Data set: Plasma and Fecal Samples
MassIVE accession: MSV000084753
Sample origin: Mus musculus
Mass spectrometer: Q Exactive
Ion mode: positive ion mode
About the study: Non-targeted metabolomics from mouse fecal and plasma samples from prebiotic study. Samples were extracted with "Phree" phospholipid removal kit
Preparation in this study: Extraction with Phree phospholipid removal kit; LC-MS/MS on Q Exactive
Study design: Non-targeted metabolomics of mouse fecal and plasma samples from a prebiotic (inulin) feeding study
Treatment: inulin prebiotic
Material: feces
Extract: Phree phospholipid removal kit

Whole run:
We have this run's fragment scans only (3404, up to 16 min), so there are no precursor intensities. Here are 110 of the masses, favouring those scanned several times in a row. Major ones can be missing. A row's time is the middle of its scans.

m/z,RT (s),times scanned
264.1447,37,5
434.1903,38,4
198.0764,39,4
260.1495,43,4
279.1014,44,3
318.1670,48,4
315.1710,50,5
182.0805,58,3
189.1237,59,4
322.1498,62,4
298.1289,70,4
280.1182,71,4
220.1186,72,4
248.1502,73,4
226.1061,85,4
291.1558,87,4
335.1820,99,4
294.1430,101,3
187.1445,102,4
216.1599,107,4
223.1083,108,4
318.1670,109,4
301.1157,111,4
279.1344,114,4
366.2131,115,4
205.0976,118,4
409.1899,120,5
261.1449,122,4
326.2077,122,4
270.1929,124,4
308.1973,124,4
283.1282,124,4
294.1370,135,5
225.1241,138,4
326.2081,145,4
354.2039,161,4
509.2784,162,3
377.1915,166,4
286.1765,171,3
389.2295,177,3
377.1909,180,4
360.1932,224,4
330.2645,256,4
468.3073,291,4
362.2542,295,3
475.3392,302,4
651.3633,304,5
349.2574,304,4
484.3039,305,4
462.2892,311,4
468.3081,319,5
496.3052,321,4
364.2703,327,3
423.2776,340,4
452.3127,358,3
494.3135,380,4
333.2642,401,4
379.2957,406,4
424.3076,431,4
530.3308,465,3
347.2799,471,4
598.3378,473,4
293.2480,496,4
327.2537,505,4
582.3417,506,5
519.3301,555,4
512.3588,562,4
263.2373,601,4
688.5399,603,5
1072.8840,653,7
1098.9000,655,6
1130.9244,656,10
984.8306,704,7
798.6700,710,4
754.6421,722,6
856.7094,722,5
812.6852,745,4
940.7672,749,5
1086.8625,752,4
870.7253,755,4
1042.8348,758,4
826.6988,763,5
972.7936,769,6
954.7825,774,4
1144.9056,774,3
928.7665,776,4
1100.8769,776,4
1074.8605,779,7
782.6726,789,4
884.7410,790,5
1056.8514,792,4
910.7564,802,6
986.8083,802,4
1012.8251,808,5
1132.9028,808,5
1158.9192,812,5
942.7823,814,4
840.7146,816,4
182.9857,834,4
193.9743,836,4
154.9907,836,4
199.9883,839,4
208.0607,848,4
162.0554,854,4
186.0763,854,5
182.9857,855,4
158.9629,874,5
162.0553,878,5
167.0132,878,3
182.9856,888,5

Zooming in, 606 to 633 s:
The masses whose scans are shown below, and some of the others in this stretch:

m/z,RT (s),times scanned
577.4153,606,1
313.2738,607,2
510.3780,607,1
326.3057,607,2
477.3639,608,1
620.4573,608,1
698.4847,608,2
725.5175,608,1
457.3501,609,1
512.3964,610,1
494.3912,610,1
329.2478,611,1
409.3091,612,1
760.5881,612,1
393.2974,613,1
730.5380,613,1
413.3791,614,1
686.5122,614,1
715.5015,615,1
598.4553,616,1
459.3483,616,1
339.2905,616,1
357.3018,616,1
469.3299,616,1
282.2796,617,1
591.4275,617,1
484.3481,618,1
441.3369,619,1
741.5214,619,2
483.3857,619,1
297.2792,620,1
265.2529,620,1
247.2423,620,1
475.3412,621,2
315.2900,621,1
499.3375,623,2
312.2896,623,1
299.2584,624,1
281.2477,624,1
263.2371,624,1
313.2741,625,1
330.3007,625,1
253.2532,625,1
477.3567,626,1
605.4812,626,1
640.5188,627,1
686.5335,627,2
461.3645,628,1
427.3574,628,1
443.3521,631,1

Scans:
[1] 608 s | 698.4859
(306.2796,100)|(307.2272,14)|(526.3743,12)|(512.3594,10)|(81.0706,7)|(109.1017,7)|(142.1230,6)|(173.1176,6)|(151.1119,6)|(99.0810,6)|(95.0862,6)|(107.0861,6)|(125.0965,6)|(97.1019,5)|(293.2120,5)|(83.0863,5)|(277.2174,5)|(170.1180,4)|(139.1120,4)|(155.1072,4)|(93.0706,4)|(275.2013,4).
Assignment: Ion formula probably C38H68NO10+. (p = 0.64).
Peak assignments:
- m/z 81.0706 C6H9+
- m/z 83.0863 C6H11+
- m/z 95.0862 C7H11+
- m/z 97.1019 C7H13+
- m/z 99.0810 C6H11O+
- m/z 107.0861 C8H11+
- m/z 109.1017 C8H13+
- m/z 125.0965 C8H13O+
- m/z 139.1120 C9H15O+
- m/z 142.1230 C8H16NO+
- m/z 151.1119 C10H15O+
- m/z 170.1180 C9H16NO2+
- m/z 173.1176 C9H17O3+
- m/z 277.2174 C18H29O2+
- m/z 293.2120 C18H29O3+
- m/z 306.2796 C20H36NO+
- m/z 307.2272 C19H31O3+
- m/z 512.3594 C28H50NO7+
- m/z 526.3743 C29H52NO7+

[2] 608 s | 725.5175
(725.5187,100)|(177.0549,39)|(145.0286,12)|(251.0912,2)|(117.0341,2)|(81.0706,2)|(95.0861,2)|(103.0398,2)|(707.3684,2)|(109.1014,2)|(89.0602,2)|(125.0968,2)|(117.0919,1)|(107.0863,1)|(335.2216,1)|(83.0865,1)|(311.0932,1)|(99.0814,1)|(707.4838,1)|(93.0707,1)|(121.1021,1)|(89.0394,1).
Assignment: Fragments with one fitting formula: 103.0398 C4H7O3+, 95.0861 C7H11+, 81.0706 C6H9+.

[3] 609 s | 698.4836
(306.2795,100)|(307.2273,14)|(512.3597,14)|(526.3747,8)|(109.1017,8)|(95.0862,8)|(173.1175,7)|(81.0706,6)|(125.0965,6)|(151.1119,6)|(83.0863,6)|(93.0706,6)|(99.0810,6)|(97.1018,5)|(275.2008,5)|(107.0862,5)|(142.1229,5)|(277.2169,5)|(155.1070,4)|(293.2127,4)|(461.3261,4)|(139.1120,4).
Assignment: Ion formula probably C38H68NO10+. (p = 0.64).
Peak assignments:
- m/z 81.0706 C6H9+
- m/z 83.0863 C6H11+
- m/z 93.0706 C7H9+
- m/z 95.0862 C7H11+
- m/z 97.1018 C7H13+
- m/z 99.0810 C6H11O+
- m/z 107.0862 C8H11+
- m/z 109.1017 C8H13+
- m/z 125.0965 C8H13O+
- m/z 139.1120 C9H15O+
- m/z 142.1229 C8H16NO+
- m/z 151.1119 C10H15O+
- m/z 155.1070 C9H15O2+
- m/z 173.1175 C9H17O3+
- m/z 275.2008 C18H27O2+
- m/z 277.2169 C18H29O2+
- m/z 293.2127 C18H29O3+
- m/z 306.2795 C20H36NO+
- m/z 307.2273 C19H31O3+
- m/z 461.3261 C28H45O5+
- m/z 512.3597 C28H50NO7+
- m/z 526.3747 C29H52NO7+

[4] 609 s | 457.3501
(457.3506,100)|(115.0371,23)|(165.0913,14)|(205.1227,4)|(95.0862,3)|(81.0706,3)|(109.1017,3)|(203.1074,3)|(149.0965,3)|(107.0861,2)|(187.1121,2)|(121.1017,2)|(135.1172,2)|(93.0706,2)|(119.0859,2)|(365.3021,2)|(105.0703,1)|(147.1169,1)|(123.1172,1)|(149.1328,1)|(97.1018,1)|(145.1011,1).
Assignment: Fragments with one fitting formula: 149.1328 C11H17+, 149.0965 C10H13O+, 147.1169 C11H15+, 135.1172 C10H15+, 123.1172 C9H15+, 121.1017 C9H13+, 119.0859 C9H11+, 109.1017 C8H13+, 107.0861 C8H11+, 105.0703 C8H9+, 95.0862 C7H11+, 93.0706 C7H9+, 81.0706 C6H9+.

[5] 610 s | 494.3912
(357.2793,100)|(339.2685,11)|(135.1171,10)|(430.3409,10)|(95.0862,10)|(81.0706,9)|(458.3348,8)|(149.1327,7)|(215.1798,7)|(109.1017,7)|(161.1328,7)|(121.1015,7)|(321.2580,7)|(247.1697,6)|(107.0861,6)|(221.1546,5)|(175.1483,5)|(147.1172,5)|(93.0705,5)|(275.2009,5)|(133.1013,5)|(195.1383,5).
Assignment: Fragments with one fitting formula: 161.1328 C12H17+, 149.1327 C11H17+, 147.1172 C11H15+, 135.1171 C10H15+, 121.1015 C9H13+, 109.1017 C8H13+, 107.0861 C8H11+, 95.0862 C7H11+, 81.0706 C6H9+.

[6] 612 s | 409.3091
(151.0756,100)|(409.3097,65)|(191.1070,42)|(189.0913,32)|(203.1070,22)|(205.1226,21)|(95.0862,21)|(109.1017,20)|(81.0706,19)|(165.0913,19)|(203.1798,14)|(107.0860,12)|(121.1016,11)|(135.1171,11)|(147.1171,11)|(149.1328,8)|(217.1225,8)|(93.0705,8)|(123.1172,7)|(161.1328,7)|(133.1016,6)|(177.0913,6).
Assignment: Composition C28H41O2+; not identified further. (p = 0.99). Class: Prenol lipids.
Peak assignments:
- m/z 81.0706 C6H9+
- m/z 93.0705 C7H9+
- m/z 95.0862 C7H11+
- m/z 107.0860 C8H11+
- m/z 109.1017 C8H13+
- m/z 121.1016 C9H13+
- m/z 123.1172 C9H15+
- m/z 133.1016 C10H13+
- m/z 135.1171 C10H15+
- m/z 147.1171 C11H15+
- m/z 149.1328 C11H17+
- m/z 151.0756 C9H11O2+
- m/z 161.1328 C12H17+
- m/z 165.0913 C10H13O2+
- m/z 177.0913 C11H13O2+
- m/z 189.0913 C12H13O2+
- m/z 191.1070 C12H15O2+
- m/z 203.1070 C13H15O2+
- m/z 203.1798 C15H23+
- m/z 205.1226 C13H17O2+
- m/z 217.1225 C14H17O2+
- m/z 409.3097 C28H41O2+ (precursor)
Structure candidates for C28H42O3 [M+H-H2O]+, most likely first:
- 13'-Hydroxy-gamma-tocotrienol, CC(=CCCC(C)=CCCC(C)=CCCC1(C)CCc2cc(O)c(C)c(C)c2O1)CO 12%
- not listed 88%

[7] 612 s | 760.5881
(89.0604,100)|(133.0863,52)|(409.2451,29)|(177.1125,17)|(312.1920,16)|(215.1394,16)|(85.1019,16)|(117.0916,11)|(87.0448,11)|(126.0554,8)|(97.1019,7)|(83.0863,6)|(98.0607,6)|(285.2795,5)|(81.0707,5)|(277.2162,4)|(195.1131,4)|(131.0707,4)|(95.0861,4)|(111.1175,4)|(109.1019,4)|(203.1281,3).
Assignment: Fragments with one fitting formula: 133.0863 C6H13O3+, 126.0554 C6H8NO2+, 117.0916 C6H13O2+, 98.0607 C5H8NO+, 97.1019 C7H13+, 89.0604 C4H9O2+, 87.0448 C4H7O2+, 85.1019 C6H13+, 83.0863 C6H11+. Commonly read as 133.0863 (polyethylene glycol unit), 89.0604 (polyethylene glycol unit), though other structures fit.

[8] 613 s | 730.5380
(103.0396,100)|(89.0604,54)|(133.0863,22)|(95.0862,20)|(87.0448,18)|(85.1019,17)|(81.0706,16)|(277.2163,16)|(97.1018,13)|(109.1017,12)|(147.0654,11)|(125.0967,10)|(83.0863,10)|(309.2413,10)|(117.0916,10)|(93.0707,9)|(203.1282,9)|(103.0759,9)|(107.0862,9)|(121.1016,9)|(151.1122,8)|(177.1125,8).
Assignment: Formula candidates: C40H77NO8P+, score 0.73. If right, neutral C40H76NO8P, [M+H]+. Assuming C40H77NO8P+: fragment formulas: 277.2163 C18H29O2+, 203.1282 C10H19O4+, 151.1122 C10H15O+, 147.0654 C6H11O4+, 125.0967 C8H13O+, 121.1016 C9H13+, 117.0916 C6H13O2+, 109.1017 C8H13+, 107.0862 C8H11+, 103.0759 C5H11O2+, 103.0396 C4H7O3+, 97.1018 C7H13+, 95.0862 C7H11+, 93.0707 C7H9+, 87.0448 C4H7O2+, 85.1019 C6H13+, 83.0863 C6H11+, 81.0706 C6H9+.

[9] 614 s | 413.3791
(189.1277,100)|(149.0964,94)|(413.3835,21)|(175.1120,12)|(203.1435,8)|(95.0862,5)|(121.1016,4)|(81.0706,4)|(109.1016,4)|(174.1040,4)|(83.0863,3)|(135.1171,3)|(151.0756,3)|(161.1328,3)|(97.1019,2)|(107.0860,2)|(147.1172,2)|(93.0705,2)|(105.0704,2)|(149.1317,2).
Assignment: Tentatively alpha-Tocopherol, Cc1c(C)c2c(c(C)c1O)CCC(C)(CCCC(C)CCCC(C)CCCC(C)C)O2 or a related isomer (C29H50O2, [M+H-H2O]+). (p = 0.61). Class: Prenol lipids.
Peak assignments:
- m/z 81.0706 C6H9+
- m/z 95.0862 C7H11+
- m/z 121.1016 C9H13+
- m/z 149.0964 C10H13O+
- m/z 175.1120 C12H15O+
- m/z 189.1277 C13H17O+
- m/z 203.1435 C14H19O+
- m/z 413.3835 C29H49O+ (precursor)

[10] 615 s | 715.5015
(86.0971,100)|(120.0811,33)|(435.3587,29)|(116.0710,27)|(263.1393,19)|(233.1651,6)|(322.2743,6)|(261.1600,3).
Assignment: C40H67N4O7+; most likely C40H66N4O7 as [M+H]+. No structure assigned. (p = 0.94). Class: Polypeptides.
Peak assignments:
- m/z 86.0971 C5H12N+
- m/z 116.0710 C5H10NO2+
- m/z 120.0811 C8H10N+
- m/z 233.1651 C14H21N2O+
- m/z 263.1393 C14H19N2O3+
- m/z 322.2743 C20H36NO2+
- m/z 435.3587 C26H47N2O3+

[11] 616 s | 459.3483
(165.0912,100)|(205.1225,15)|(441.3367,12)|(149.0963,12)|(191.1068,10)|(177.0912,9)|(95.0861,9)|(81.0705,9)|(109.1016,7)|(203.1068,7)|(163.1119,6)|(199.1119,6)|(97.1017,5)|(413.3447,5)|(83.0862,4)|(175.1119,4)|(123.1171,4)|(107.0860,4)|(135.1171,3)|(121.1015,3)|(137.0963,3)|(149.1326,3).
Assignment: Composition C29H47O4+; not identified further. (p = 1.00).
Peak assignments:
- m/z 81.0705 C6H9+
- m/z 83.0862 C6H11+
- m/z 95.0861 C7H11+
- m/z 97.1017 C7H13+
- m/z 109.1016 C8H13+
- m/z 123.1171 C9H15+
- m/z 149.0963 C10H13O+
- m/z 163.1119 C11H15O+
- m/z 165.0912 C10H13O2+
- m/z 175.1119 C12H15O+
- m/z 177.0912 C11H13O2+
- m/z 191.1068 C12H15O2+
- m/z 199.1119 C14H15O+
- m/z 203.1068 C13H15O2+
- m/z 205.1225 C13H17O2+
- m/z 441.3367 C29H45O3+

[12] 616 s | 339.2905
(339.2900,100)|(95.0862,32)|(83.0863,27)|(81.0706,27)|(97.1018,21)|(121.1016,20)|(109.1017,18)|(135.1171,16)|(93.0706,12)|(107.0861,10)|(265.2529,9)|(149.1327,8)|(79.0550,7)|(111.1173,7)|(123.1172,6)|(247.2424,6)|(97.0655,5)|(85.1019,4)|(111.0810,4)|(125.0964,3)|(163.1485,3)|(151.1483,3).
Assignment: Composition C21H39O3+; not identified further. (p = 1.00). Class: Glycerolipids.
Peak assignments:
- m/z 79.0550 C6H7+
- m/z 81.0706 C6H9+
- m/z 83.0863 C6H11+
- m/z 85.1019 C6H13+
- m/z 93.0706 C7H9+
- m/z 95.0862 C7H11+
- m/z 97.0655 C6H9O+
- m/z 97.1018 C7H13+
- m/z 107.0861 C8H11+
- m/z 109.1017 C8H13+
- m/z 111.0810 C7H11O+
- m/z 111.1173 C8H15+
- m/z 121.1016 C9H13+
- m/z 123.1172 C9H15+
- m/z 125.0964 C8H13O+
- m/z 135.1171 C10H15+
- m/z 149.1327 C11H17+
- m/z 151.1483 C11H19+
- m/z 163.1485 C12H19+
- m/z 247.2424 C18H31+
- m/z 265.2529 C18H33O+
- m/z 339.2900 C21H39O3+ (precursor)

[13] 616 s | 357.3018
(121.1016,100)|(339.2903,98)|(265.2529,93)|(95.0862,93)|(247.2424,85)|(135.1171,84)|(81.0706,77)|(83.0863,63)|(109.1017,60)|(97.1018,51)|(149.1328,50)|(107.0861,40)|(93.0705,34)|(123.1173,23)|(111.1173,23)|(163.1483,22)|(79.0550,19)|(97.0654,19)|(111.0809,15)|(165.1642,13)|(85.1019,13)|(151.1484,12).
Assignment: C21H40O4, seen as [M+H]+: MG 18:1.
Peak assignments:
- m/z 81.0706 C6H9+
- m/z 83.0863 C6H11+
- m/z 85.1019 C6H13+
- m/z 93.0705 C7H9+
- m/z 95.0862 C7H11+
- m/z 97.0654 C6H9O+
- m/z 97.1018 C7H13+
- m/z 107.0861 C8H11+
- m/z 109.1017 C8H13+
- m/z 111.0809 C7H11O+
- m/z 111.1173 C8H15+
- m/z 121.1016 C9H13+
- m/z 123.1173 C9H15+
- m/z 135.1171 C10H15+
- m/z 149.1328 C11H17+
- m/z 151.1484 C11H19+
- m/z 163.1483 C12H19+
- m/z 165.1642 C12H21+
- m/z 247.2424 C18H31+
- m/z 265.2529 C18H33O+
- m/z 339.2903 C21H39O3+

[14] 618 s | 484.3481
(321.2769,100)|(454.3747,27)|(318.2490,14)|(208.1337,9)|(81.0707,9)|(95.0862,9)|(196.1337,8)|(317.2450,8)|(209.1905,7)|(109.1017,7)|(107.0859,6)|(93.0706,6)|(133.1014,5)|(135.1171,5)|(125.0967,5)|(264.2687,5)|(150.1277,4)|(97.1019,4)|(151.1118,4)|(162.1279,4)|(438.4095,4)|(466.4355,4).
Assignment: Fragments with one fitting formula: 133.1014 C10H13+, 109.1017 C8H13+, 107.0859 C8H11+, 95.0862 C7H11+, 93.0706 C7H9+, 81.0707 C6H9+.

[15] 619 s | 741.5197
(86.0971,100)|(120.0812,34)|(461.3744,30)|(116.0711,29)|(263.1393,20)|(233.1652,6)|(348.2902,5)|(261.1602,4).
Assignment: C42H69N4O7+; most likely C42H68N4O7 as [M+H]+. No structure assigned. (p = 0.95).
Peak assignments:
- m/z 86.0971 C5H12N+
- m/z 116.0711 C5H10NO2+
- m/z 120.0812 C8H10N+
- m/z 233.1652 C14H21N2O+
- m/z 263.1393 C14H19N2O3+
- m/z 348.2902 C22H38NO2+
- m/z 461.3744 C28H49N2O3+

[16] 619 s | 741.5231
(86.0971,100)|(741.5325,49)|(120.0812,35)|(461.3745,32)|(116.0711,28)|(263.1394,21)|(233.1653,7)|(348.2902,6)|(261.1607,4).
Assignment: Fragments with one fitting formula: 120.0812 C8H10N+, 116.0711 C5H10NO2+, 86.0971 C5H12N+. Commonly read as 120.0812 (phenylalanine immonium), 86.0971 (leucine or isoleucine immonium), though other structures fit.

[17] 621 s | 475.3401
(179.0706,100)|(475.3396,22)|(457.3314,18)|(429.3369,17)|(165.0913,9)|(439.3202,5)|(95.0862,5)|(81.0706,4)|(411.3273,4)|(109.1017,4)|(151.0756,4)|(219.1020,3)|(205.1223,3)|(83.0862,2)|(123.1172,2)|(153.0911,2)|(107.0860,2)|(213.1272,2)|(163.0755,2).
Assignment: C29H47O5+; most likely C29H46O5 as [M+H]+. No structure assigned. This scan alone may not settle the call. (p = 0.85).
Peak assignments:
- m/z 81.0706 C6H9+
- m/z 95.0862 C7H11+
- m/z 165.0913 C10H13O2+
- m/z 179.0706 C10H11O3+
- m/z 411.3273 C28H43O2+
- m/z 429.3369 C28H45O3+
- m/z 439.3202 C29H43O3+
- m/z 457.3314 C29H45O4+
- m/z 475.3396 C29H47O5+ (precursor)
Structure candidates for C29H46O5 [M+H]+, most likely first:
- Cc1c(C)c2c(c(C)c1O)C(=O)CC(C)(CCCC(C)CCCC(C)CCCC(C)C(=O)O)O2 (in silico) 18%
- not listed 82%

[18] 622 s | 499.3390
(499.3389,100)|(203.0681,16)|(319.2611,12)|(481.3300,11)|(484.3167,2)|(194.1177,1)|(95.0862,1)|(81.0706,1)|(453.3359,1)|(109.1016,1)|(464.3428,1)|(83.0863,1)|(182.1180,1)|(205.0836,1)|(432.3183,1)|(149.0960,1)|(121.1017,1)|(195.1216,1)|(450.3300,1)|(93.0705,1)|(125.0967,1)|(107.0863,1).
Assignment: C29H48NaO5+; most likely C29H48O5 as [M+Na]+. No structure assigned. Another ion of the same compound would help confirm this. (p = 0.75).
Peak assignments:
- m/z 81.0706 C6H9+
- m/z 83.0863 C6H11+
- m/z 93.0705 C7H9+
- m/z 95.0862 C7H11+
- m/z 109.1016 C8H13+
- m/z 121.1017 C9H13+
- m/z 149.0960 C10H13O+
- m/z 203.0681 C10H12NaO3+
- m/z 205.0836 C10H14NaO3+
- m/z 319.2611 C19H36NaO2+
- m/z 453.3359 C28H46NaO3+
- m/z 481.3300 C29H46NaO4+
- m/z 499.3389 C29H48NaO5+ (precursor)

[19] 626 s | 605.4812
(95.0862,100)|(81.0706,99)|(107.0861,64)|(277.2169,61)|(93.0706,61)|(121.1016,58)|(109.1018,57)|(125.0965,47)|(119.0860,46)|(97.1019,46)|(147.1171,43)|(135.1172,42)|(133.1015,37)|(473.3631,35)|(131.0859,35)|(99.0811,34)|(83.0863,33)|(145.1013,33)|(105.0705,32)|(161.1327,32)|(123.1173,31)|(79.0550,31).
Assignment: Ion formula probably C37H65O6+. The call may need more than this one scan. (p = 0.62).
Peak assignments:
- m/z 79.0550 C6H7+
- m/z 81.0706 C6H9+
- m/z 83.0863 C6H11+
- m/z 93.0706 C7H9+
- m/z 95.0862 C7H11+
- m/z 97.1019 C7H13+
- m/z 99.0811 C6H11O+
- m/z 105.0705 C8H9+
- m/z 107.0861 C8H11+
- m/z 109.1018 C8H13+
- m/z 119.0860 C9H11+
- m/z 121.1016 C9H13+
- m/z 123.1173 C9H15+
- m/z 125.0965 C8H13O+
- m/z 131.0859 C10H11+
- m/z 133.1015 C10H13+
- m/z 135.1172 C10H15+
- m/z 145.1013 C11H13+
- m/z 147.1171 C11H15+
- m/z 161.1327 C12H17+
- m/z 277.2169 C18H29O2+
- m/z 473.3631 C30H49O4+

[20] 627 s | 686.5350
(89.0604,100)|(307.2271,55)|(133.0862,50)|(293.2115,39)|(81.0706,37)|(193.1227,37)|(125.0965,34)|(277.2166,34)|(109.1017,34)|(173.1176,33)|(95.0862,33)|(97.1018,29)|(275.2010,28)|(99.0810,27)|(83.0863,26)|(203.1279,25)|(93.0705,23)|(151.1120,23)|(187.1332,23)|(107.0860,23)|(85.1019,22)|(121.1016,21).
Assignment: Ion formula probably C42H72NO6+. Another ion of the same compound would help confirm this. (p = 0.61).
Peak assignments:
- m/z 81.0706 C6H9+
- m/z 83.0863 C6H11+
- m/z 85.1019 C6H13+
- m/z 93.0705 C7H9+
- m/z 95.0862 C7H11+
- m/z 97.1018 C7H13+
- m/z 99.0810 C6H11O+
- m/z 107.0860 C8H11+
- m/z 109.1017 C8H13+
- m/z 121.1016 C9H13+
- m/z 125.0965 C8H13O+
- m/z 151.1120 C10H15O+
- m/z 173.1176 C9H17O3+
- m/z 187.1332 C10H19O3+
- m/z 193.1227 C12H17O2+
- m/z 203.1279 C10H19O4+
- m/z 275.2010 C18H27O2+
- m/z 277.2166 C18H29O2+
- m/z 293.2115 C18H29O3+
- m/z 307.2271 C19H31O3+

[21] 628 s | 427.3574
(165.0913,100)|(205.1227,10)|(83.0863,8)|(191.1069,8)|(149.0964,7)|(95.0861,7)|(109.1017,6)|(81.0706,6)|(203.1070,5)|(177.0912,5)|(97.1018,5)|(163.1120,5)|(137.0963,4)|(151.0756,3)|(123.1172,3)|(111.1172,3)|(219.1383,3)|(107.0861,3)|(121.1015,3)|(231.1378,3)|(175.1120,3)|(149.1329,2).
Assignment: Composition C29H47O2+; not identified further. (p = 0.99). Class: Prenol lipids.
Peak assignments:
- m/z 81.0706 C6H9+
- m/z 83.0863 C6H11+
- m/z 95.0861 C7H11+
- m/z 97.1018 C7H13+
- m/z 109.1017 C8H13+
- m/z 149.0964 C10H13O+
- m/z 163.1120 C11H15O+
- m/z 165.0913 C10H13O2+
- m/z 177.0912 C11H13O2+
- m/z 191.1069 C12H15O2+
- m/z 203.1070 C13H15O2+
- m/z 205.1227 C13H17O2+

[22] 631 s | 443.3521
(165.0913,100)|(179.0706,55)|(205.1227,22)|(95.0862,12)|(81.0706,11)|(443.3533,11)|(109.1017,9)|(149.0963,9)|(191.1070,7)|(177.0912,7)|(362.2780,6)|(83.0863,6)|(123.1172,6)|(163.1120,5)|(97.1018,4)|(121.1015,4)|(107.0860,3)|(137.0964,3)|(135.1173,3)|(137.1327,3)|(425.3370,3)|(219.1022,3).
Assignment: Composition C29H47O3+; not identified further. (p = 1.00). Class: Prenol lipids.
Peak assignments:
- m/z 81.0706 C6H9+
- m/z 83.0863 C6H11+
- m/z 95.0862 C7H11+
- m/z 109.1017 C8H13+
- m/z 123.1172 C9H15+
- m/z 149.0963 C10H13O+
- m/z 163.1120 C11H15O+
- m/z 165.0913 C10H13O2+
- m/z 177.0912 C11H13O2+
- m/z 179.0706 C10H11O3+
- m/z 191.1070 C12H15O2+
- m/z 205.1227 C13H17O2+
- m/z 443.3533 C29H47O3+ (precursor)
Structure candidates, most likely first:
- 13'-carboxy-alpha-tocopherol, Cc1c(C)c2c(c(C)c1O)CCC(C)(CCCC(C)CCCC(C)CCCC(C)C(=O)O)O2 as [M+H-H2O]+ 14%
- CC(C)=CCCC(C)=CCCC(C)=CCCC(C)(O)CCc1c(C)c(O)c(C)c(C)c1O as [M+H]+ 13%
- not listed 73%

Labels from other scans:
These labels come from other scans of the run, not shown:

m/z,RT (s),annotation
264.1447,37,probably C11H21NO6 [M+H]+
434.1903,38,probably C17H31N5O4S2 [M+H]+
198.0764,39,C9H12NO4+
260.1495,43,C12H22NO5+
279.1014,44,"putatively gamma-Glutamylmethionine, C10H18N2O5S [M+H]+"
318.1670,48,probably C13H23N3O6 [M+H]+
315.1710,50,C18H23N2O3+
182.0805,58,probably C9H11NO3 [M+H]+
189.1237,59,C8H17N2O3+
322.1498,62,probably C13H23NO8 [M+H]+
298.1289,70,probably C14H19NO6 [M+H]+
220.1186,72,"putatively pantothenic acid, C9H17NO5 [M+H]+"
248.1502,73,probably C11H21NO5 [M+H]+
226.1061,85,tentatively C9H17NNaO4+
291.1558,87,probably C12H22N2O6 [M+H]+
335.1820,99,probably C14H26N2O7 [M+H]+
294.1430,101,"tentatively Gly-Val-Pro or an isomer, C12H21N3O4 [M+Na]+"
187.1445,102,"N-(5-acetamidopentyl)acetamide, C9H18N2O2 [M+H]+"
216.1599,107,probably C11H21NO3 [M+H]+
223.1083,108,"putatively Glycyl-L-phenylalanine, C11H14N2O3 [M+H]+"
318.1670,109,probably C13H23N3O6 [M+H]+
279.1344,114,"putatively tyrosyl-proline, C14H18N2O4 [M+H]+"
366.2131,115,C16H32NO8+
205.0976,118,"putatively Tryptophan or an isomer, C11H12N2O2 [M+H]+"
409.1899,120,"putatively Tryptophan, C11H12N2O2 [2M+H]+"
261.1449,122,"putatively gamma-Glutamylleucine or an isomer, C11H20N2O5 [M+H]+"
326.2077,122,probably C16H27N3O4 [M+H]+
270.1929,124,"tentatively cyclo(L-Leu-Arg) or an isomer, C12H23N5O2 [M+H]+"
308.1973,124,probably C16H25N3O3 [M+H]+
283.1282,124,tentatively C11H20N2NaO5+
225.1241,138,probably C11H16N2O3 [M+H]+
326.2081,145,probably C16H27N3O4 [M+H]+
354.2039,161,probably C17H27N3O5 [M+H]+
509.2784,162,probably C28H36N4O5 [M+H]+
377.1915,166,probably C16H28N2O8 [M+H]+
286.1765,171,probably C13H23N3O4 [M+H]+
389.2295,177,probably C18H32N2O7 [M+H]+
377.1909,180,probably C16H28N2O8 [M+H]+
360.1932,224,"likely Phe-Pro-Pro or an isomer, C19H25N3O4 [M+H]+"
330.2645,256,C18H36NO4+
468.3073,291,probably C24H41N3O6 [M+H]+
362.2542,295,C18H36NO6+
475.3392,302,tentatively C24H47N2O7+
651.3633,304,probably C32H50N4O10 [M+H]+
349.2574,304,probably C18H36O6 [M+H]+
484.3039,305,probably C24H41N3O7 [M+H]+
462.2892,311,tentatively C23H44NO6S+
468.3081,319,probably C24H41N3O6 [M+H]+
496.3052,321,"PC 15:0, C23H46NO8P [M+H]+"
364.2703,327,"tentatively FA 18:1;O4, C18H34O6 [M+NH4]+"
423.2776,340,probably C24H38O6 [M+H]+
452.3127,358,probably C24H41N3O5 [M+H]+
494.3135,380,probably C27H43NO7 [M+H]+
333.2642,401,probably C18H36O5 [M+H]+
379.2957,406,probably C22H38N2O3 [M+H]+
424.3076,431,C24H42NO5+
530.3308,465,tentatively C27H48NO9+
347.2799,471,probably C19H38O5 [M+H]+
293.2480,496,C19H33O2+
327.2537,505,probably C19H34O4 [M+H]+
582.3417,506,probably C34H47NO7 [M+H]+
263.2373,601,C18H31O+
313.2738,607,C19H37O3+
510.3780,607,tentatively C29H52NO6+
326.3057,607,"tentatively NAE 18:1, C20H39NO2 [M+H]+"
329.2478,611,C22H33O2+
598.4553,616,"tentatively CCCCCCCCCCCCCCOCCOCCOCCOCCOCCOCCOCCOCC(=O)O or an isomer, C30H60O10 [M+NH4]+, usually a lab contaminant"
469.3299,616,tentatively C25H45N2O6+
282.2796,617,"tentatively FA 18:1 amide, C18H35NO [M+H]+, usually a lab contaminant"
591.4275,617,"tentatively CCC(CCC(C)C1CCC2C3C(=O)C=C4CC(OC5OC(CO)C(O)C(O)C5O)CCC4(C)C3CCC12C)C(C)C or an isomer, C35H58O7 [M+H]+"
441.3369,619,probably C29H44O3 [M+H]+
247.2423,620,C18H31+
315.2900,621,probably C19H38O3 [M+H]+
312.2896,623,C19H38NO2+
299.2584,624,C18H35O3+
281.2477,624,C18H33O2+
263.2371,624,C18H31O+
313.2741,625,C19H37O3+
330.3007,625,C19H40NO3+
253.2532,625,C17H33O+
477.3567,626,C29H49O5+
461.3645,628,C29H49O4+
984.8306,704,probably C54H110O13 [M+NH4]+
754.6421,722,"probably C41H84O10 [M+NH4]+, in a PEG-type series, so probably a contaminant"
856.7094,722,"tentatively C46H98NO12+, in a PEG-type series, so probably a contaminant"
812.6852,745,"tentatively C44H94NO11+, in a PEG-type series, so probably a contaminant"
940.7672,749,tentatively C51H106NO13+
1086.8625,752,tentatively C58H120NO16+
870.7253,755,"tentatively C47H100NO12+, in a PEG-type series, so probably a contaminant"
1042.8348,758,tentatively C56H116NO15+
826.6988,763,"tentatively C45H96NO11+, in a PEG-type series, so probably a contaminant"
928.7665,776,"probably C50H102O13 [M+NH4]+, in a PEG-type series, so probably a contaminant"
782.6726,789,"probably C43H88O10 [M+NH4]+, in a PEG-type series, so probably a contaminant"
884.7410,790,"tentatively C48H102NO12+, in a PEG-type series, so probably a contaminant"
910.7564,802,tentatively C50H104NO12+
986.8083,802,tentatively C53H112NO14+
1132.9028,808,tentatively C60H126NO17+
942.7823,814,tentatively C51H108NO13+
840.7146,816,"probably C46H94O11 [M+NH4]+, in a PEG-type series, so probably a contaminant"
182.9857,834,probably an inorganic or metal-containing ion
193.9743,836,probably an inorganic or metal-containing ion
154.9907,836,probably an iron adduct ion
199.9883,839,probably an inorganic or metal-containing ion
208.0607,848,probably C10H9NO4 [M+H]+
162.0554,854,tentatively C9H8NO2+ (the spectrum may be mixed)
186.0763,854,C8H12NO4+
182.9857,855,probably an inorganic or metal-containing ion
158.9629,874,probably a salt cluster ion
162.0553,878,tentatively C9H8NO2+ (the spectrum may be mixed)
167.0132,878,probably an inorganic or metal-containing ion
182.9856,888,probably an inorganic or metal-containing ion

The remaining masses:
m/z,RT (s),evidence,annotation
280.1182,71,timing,probably [M+H-H2O]+ of the molecule that gives 298.1289 (C14H19NO6)
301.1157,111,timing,probably [M+Na]+ of the molecule that gives 279.1344 (putatively tyrosyl-proline)
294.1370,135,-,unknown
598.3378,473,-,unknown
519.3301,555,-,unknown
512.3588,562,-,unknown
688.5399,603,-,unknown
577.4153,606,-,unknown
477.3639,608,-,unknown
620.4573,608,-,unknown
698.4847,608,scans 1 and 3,tentatively C38H68NO10+
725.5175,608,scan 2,unknown
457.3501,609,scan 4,unknown
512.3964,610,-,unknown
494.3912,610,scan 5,unknown
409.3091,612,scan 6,C28H41O2+
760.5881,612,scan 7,unknown
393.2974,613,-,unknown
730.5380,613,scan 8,unknown
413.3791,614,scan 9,"tentatively alpha-Tocopherol or an isomer, C29H50O2 [M+H-H2O]+"
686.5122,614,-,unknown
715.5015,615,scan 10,probably C40H66N4O7 [M+H]+
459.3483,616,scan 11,C29H47O4+
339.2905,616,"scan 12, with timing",probably [M+H-H2O]+ of the molecule that gives 357.3018 (putatively MG 18:1)
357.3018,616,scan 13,"putatively MG 18:1, C21H40O4 [M+H]+"
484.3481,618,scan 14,unknown
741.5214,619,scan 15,probably C42H68N4O7 [M+H]+
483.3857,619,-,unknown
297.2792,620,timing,probably [M+H-H2O]+ of the molecule that gives 315.2900 (C19H38O3)
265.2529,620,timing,"probably [M+H-NH3]+ of the molecule that gives 282.2796 (tentatively FA 18:1 amide), usually a lab contaminant"
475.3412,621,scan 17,probably C29H46O5 [M+H]+
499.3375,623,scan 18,probably C29H48O5 [M+Na]+
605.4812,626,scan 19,tentatively C37H65O6+
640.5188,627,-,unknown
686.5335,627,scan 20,tentatively C42H72NO6+
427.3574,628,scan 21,C29H47O2+
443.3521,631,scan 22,C29H47O3+
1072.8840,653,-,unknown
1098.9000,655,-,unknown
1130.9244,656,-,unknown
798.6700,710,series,"probably an ethoxylated polymer, one of a series 44.026 Da apart in neutral mass"
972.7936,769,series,"probably an ethoxylated polymer, one of a series 44.026 Da apart in neutral mass"
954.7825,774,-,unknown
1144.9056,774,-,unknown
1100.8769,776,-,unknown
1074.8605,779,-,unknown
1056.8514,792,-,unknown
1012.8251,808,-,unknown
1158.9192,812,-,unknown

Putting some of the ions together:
- At 70 s, 2 masses probably come from one molecule, C14H19NO6: 298.1289 [M+H]+ and 280.1182 [M+H-H2O]+.
- At 114 s, 2 masses probably come from one molecule, putatively tyrosyl-proline (C14H18N2O4): 279.1344 [M+H]+ and 301.1157 [M+Na]+.
- At 616 s, 2 masses probably come from one molecule, putatively MG 18:1 (C21H40O4): 357.3018 [M+H]+ and 339.2905 [M+H-H2O]+.
- At 617 s, 2 masses probably come from one molecule, tentatively FA 18:1 amide (C18H35NO), usually a lab contaminant: 282.2796 [M+H]+ and 265.2529 [M+H-NH3]+.
- At 621 s, 2 masses probably come from one molecule, C19H38O3: 315.2900 [M+H]+ and 297.2792 [M+H-H2O]+.